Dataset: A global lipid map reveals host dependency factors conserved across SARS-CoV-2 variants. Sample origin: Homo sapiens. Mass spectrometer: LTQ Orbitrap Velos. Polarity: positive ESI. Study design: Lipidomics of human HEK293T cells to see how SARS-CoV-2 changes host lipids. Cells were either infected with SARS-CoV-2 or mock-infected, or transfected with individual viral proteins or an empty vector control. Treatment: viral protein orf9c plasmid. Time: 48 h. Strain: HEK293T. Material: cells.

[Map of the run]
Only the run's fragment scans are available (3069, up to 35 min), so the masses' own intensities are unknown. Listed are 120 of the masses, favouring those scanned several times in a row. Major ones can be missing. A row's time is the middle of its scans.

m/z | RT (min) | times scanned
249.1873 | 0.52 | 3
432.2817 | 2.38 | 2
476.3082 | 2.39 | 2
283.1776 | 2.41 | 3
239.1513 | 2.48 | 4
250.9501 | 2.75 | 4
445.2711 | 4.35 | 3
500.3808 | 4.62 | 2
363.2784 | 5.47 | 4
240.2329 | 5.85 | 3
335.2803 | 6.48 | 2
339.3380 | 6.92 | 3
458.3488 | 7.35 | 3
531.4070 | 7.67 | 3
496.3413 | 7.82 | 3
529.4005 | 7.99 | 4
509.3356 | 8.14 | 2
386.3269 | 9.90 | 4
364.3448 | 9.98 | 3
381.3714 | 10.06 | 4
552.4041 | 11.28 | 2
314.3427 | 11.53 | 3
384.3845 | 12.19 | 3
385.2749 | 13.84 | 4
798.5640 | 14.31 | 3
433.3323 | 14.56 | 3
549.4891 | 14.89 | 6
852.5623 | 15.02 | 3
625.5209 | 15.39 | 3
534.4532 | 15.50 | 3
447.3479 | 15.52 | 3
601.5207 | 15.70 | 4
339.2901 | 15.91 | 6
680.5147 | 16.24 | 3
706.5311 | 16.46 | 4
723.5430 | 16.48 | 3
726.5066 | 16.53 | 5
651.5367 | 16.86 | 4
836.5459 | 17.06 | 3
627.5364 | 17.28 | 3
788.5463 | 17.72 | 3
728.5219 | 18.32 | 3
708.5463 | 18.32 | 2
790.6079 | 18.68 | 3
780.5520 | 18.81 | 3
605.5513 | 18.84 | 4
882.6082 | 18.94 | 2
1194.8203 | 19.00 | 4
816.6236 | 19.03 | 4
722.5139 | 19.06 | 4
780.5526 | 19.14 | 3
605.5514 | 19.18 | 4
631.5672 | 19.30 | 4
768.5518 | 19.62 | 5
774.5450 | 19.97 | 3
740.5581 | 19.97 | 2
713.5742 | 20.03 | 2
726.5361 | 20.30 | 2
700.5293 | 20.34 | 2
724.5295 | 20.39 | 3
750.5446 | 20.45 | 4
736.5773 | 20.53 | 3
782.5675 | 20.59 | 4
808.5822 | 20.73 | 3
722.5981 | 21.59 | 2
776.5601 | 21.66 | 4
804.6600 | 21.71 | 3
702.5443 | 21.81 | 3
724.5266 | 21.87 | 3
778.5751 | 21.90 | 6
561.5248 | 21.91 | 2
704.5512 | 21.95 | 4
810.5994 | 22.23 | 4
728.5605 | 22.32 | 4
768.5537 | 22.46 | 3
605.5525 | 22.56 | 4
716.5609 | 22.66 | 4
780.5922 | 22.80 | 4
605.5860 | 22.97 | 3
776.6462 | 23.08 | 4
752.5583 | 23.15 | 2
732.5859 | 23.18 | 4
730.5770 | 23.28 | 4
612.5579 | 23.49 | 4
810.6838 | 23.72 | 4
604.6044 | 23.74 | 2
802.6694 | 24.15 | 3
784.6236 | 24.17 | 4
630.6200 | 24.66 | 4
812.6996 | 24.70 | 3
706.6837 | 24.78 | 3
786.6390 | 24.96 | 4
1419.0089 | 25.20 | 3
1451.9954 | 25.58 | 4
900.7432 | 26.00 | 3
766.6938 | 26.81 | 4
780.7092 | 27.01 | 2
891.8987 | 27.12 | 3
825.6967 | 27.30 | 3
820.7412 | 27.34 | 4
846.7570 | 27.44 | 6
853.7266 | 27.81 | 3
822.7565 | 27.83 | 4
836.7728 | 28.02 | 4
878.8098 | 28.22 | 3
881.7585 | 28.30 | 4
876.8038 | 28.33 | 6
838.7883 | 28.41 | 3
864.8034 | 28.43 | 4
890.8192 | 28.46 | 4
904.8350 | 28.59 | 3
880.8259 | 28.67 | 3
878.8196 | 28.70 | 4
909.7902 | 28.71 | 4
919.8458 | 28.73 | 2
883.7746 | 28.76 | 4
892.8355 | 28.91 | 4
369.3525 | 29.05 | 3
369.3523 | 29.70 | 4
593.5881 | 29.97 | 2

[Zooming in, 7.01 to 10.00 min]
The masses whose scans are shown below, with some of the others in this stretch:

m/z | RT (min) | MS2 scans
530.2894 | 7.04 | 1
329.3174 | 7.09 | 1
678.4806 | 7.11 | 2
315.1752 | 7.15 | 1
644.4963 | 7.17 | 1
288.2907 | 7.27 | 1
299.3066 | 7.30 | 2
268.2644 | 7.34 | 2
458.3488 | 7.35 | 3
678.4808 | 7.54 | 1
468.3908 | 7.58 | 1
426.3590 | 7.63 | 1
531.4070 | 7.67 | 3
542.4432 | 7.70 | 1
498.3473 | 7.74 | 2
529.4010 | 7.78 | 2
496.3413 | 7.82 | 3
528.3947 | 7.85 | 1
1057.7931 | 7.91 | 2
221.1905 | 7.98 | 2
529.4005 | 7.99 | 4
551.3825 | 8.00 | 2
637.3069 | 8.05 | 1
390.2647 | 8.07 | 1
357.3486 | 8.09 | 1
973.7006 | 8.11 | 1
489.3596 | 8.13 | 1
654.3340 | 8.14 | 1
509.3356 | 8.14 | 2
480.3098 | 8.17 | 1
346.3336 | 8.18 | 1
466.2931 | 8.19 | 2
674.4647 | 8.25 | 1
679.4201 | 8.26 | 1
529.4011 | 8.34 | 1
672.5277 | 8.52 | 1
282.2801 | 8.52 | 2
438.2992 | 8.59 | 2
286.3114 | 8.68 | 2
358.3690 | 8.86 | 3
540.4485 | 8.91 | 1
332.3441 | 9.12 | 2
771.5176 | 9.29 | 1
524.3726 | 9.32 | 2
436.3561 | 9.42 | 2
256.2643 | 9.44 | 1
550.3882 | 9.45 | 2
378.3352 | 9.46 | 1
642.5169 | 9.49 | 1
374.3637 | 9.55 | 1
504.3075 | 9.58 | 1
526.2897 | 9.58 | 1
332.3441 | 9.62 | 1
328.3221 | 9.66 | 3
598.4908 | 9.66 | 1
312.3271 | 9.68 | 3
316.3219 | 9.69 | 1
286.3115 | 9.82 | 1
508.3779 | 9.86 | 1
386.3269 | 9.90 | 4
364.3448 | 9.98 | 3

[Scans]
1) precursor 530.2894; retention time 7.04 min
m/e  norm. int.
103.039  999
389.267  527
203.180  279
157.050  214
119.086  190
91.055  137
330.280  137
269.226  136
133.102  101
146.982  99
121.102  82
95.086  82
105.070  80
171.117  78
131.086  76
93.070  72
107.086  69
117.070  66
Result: Likely formula C26H44NO8P ([M+H]+, ion C26H45NO8P+). Confidence 0.97. Likely class: Glycerophospholipids.
Peaks: 91.055 C7H7+ | 93.070 C7H9+ | 95.086 C7H11+ | 103.039 C4H7O3+ | 105.070 C8H9+ | 107.086 C8H11+ | 117.070 C9H9+ | 119.086 C9H11+ | 121.102 C9H13+ | 131.086 C10H11+ | 133.102 C10H13+ | 157.050 C7H9O4+ | 171.117 C13H15+ | 203.180 C15H23+ | 330.280 C22H36NO+
Candidates for C26H44NO8P [M+H]+, with the chance of each: CCCCCC=CCC=CCC=CCC=CCCCC(=O)OCC(COP(=O)(O)OCCN)OC=O (in silico) (0.07) | CCCCCC=CCC=CCC=CCC=CCCCC(=O)OC(COC=O)COP(=O)(O)OCCN (in silico) (0.06) | other (0.87)

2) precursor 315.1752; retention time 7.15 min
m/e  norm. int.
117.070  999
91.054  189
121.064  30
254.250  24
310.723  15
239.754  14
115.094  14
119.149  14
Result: Formula only (level 4): ion C23H23O+; adduct uncertain.
Peaks: 91.054 C7H7+ | 117.070 C9H9+ (C14H14O lost)

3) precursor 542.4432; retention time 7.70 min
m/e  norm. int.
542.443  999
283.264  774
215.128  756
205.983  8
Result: Best ion formula, uncertain: C31H60NO6+. Confidence 0.67.
Peaks: 215.128 C11H19O4+ | 283.264 C18H35O2+ | 542.443 precursor
Candidates for C31H60NO6 [M]+, with the chance of each: CCCCCCCCCCCCCCCC(=O)OCC[N+](C)(C)CCOC(=O)CCCCCCCC(=O)O (in silico) (0.15) | other (0.85)

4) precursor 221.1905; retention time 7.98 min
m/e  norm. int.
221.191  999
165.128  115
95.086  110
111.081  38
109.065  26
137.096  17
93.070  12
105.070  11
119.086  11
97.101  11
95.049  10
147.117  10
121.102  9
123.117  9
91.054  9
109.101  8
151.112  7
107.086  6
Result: Likely formula C15H24O ([M+H]+, ion C15H25O+). Confidence 0.98.
Peaks: 91.054 C7H7+ (C8H18O lost) | 93.070 C7H9+ (C8H16O lost) | 95.049 C6H7O+ (C9H18 lost) | 95.086 C7H11+ (C8H14O lost) | 97.101 C7H13+ (C8H12O lost) | 105.070 C8H9+ (C7H16O lost) | 107.086 C8H11+ (C7H14O lost) | 109.065 C7H9O+ (C8H16 lost) | 109.101 C8H13+ (C7H12O lost) | 111.081 C7H11O+ (C8H14 lost) | 119.086 C9H11+ (C6H14O lost) | 121.102 C9H13+ (C6H12O lost) | 123.117 C9H15+ (C6H10O lost) | 137.096 C9H13O+ (C6H12 lost) | 147.117 C11H15+ (C4H10O lost) | 151.112 C10H15O+ (C5H10 lost) | 165.128 C11H17O+ (C4H8 lost) | 221.191 precursor

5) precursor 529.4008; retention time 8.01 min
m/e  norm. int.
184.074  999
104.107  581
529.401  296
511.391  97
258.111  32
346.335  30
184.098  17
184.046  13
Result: Level 4: C32H53N2O4+.
Peaks: 104.107 C5H14NO+ | 511.391 C32H51N2O3+ (H2O lost) | 529.401 precursor

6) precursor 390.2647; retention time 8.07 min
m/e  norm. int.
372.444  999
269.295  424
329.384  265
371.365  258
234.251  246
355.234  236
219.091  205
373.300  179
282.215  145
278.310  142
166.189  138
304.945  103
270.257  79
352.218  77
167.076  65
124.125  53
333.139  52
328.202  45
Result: Best ion formula, uncertain: C23H36NO4+. Some main peaks are unassigned, so the spectrum may be mixed.

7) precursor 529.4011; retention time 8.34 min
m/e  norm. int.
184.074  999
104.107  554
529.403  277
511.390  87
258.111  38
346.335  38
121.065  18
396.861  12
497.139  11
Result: Precursor ion composition C32H53N2O4+; no structure assigned.
Peaks: 104.107 C5H14NO+ | 511.390 C32H51N2O3+ (H2O lost) | 529.403 precursor

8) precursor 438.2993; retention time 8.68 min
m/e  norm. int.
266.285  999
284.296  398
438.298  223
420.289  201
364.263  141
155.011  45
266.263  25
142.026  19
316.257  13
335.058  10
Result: [M+H]+ of LPE O-16:1, C21H44NO6P; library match, given at the level the spectrum supports.
Peaks: 142.026 C2H9NO4P+ | 155.011 C3H8O5P+ | 266.285 C18H36N+ (C3H9O6P lost) | 284.296 C18H38NO+ (C3H7O5P lost) | 364.263 C18H39NO4P+ (C3H6O2 lost) | 420.289 C21H43NO5P+ (H2O lost) | 438.298 precursor

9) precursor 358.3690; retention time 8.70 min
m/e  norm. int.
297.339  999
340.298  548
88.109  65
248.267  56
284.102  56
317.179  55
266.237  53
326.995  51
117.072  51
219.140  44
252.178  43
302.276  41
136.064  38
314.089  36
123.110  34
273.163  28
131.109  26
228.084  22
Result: Ion formula C22H48NO2+; adduct and structure open. Confidence 0.94.

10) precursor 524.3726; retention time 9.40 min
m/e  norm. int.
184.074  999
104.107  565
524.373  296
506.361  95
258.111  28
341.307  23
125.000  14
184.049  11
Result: Fragments are those of a lysophosphatidylcholine. Mass fits LPC 18:0, C26H54NO7P, as [M+H]+. Branching and the place of the chain on the backbone are not determined.
Peaks: 104.107 C5H14NO+ | 184.074 C5H15NO4P+ | 506.361 C26H53NO6P+ (H2O lost) | 524.373 precursor

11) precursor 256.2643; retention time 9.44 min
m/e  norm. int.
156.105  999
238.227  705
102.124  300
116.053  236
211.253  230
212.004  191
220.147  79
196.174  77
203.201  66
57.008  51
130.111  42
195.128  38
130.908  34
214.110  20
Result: Best ion formula, uncertain: C16H34NO+. Some main peaks are unassigned, so the spectrum may be mixed.

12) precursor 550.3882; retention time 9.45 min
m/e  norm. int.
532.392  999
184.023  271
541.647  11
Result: Ion formula C28H57NO7P+; adduct and structure open. This scan alone may not settle the call. Some main peaks are unassigned, so the spectrum may be mixed.

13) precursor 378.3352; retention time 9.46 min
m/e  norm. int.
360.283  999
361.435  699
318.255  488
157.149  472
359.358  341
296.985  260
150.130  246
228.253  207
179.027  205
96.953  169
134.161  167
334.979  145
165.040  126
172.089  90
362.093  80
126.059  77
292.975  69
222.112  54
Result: Ion formula C22H45NNaO2+; adduct and structure open. Another ion of the same compound would help confirm this. Some main peaks are unassigned, so the spectrum may be mixed.

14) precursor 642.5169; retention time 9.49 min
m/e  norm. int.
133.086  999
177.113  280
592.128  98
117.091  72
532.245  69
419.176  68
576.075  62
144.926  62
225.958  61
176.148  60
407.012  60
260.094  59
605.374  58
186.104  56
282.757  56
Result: Likely formula C33H68O10 ([M+NH4]+, ion C33H72NO10+). This scan alone may not settle the call. Confidence 0.92.
Peaks: 117.091 C6H13O2+ | 133.086 C6H13O3+ | 177.113 C8H17O4+

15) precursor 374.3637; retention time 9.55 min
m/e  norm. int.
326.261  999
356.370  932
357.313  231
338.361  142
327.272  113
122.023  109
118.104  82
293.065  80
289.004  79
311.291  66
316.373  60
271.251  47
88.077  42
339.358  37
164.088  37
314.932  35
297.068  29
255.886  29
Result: Best ion formula, uncertain: C22H48NO3+. This scan alone may not settle the call. Some main peaks are unassigned, so the spectrum may be mixed.

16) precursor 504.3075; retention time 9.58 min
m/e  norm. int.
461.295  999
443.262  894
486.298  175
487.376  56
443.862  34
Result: Ion formula C23H48NNaO7P+; adduct and structure open. This scan alone may not settle the call.

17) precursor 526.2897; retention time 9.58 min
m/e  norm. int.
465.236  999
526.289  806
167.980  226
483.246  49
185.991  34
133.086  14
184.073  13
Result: Tentative formulas, best first: C27H41N3NaO6+ 0.17.

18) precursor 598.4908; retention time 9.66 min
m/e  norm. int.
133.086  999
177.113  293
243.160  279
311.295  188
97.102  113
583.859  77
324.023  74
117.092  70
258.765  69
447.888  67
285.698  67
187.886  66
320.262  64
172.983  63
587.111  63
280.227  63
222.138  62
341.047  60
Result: Best ion formula, uncertain: C31H68NO9+. Confidence 0.51.
Peaks: 97.102 C7H13+ | 117.092 C6H13O2+ | 243.160 C13H23O4+ | 311.295 C20H39O2+
Candidates for C31H64O9 [M+NH4]+, with the chance of each: CCCCCCCCCCCCCCCOCCOCCOCCOCCOCCOCCOCCOCCO (0.11) | other (0.89)

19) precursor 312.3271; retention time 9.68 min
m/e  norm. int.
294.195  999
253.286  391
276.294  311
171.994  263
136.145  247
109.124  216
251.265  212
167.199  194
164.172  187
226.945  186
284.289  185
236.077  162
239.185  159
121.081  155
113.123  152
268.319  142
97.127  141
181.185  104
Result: Best ion formula, uncertain: C20H42NO+. This scan alone may not settle the call. Some main peaks are unassigned, so the spectrum may be mixed.

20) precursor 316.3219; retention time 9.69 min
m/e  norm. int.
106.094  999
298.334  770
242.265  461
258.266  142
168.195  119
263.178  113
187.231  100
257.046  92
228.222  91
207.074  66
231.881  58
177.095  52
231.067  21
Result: Best ion formula, uncertain: C19H42NO2+. Some main peaks are unassigned, so the spectrum may be mixed.

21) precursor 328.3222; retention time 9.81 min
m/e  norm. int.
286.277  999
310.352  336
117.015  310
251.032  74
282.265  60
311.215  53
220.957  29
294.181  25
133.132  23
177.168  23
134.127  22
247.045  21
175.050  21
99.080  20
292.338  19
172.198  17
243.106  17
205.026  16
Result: Best ion formula, uncertain: C20H42NO2+.

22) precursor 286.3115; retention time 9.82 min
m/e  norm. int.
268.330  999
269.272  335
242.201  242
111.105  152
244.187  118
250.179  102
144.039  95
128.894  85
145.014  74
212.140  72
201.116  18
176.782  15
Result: Best ion formula, uncertain: C18H40NO+. This scan alone may not settle the call. Some main peaks are unassigned, so the spectrum may be mixed.

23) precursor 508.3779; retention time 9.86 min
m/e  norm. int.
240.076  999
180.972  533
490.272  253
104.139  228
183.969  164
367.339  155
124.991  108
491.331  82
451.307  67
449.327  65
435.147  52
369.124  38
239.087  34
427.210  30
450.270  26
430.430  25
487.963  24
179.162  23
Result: Best ion formula, uncertain: C26H55NO6P+.

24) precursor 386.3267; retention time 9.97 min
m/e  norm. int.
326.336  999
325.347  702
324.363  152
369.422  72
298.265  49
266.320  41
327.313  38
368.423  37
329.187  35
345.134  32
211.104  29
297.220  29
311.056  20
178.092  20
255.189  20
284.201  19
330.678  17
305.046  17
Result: Best ion formula, uncertain: C22H44NO4+. This scan alone may not settle the call. Some main peaks are unassigned, so the spectrum may be mixed.

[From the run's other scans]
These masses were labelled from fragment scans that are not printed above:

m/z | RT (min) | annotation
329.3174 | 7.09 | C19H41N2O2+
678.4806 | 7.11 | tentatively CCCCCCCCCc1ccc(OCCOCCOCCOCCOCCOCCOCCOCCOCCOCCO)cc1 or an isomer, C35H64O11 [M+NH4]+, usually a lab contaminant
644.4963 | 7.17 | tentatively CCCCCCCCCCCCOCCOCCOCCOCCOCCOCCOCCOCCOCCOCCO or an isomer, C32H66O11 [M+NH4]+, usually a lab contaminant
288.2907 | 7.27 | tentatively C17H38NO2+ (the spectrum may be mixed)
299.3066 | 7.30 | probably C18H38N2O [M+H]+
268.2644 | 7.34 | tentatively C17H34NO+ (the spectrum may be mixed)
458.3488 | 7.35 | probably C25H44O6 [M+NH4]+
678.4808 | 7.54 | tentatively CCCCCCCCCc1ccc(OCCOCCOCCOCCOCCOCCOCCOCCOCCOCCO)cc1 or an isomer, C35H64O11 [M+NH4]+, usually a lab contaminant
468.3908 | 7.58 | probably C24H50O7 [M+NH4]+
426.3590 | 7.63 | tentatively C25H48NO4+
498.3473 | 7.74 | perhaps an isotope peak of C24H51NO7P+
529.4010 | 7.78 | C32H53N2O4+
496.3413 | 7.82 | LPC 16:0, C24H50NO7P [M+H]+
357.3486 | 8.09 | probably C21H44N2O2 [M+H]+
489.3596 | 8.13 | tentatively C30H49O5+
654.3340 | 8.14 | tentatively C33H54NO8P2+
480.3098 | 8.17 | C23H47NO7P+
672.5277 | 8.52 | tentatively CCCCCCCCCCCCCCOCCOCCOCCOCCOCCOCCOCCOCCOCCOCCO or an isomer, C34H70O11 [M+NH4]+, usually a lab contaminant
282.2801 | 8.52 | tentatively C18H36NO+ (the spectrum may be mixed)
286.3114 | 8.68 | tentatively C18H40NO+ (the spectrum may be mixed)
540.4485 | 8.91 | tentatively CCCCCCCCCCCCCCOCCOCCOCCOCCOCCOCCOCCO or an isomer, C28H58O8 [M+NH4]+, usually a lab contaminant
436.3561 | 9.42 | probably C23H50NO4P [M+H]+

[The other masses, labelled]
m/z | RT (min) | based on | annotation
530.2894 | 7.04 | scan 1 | probably C26H44NO8P [M+H]+
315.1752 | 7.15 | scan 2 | C23H23O+
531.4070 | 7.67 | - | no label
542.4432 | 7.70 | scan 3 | tentatively C31H60NO6+
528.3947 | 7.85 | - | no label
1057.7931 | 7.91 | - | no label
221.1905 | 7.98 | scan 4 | probably C15H24O [M+H]+
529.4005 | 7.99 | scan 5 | C32H53N2O4+
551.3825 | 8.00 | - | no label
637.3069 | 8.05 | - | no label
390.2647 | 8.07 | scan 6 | tentatively C23H36NO4+ (the spectrum may be mixed)
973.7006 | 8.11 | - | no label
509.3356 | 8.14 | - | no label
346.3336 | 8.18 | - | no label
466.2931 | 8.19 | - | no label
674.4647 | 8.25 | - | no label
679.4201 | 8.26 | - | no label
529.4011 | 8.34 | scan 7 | C32H53N2O4+
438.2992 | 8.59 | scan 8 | putatively LPE O-16:1, C21H44NO6P [M+H]+
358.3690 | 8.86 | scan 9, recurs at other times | C22H48NO2+ (perhaps background, or a peak's tail)
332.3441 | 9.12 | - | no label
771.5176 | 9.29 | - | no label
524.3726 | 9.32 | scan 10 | LPC 18:0, C26H54NO7P [M+H]+
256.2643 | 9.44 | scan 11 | tentatively C16H34NO+ (the spectrum may be mixed)
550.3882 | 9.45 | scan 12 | probably C28H57NO7P+ (the spectrum may be mixed)
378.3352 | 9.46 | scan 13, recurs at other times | probably C22H45NNaO2+ (the spectrum may be mixed) (perhaps background, or a peak's tail)
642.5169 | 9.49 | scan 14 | probably C33H68O10 [M+NH4]+
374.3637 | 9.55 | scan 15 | tentatively C22H48NO3+ (the spectrum may be mixed)
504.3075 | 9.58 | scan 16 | probably C23H48NNaO7P+
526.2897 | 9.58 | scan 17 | no label
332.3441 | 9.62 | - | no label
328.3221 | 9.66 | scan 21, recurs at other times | tentatively C20H42NO2+ (perhaps background, or a peak's tail)
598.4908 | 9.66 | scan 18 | tentatively C31H68NO9+
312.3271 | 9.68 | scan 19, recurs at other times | tentatively C20H42NO+ (the spectrum may be mixed) (perhaps background, or a peak's tail)
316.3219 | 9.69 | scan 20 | tentatively C19H42NO2+ (the spectrum may be mixed)
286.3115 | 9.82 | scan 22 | tentatively C18H40NO+ (the spectrum may be mixed)
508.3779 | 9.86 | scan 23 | tentatively C26H55NO6P+
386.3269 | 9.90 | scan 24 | tentatively C22H44NO4+ (the spectrum may be mixed)
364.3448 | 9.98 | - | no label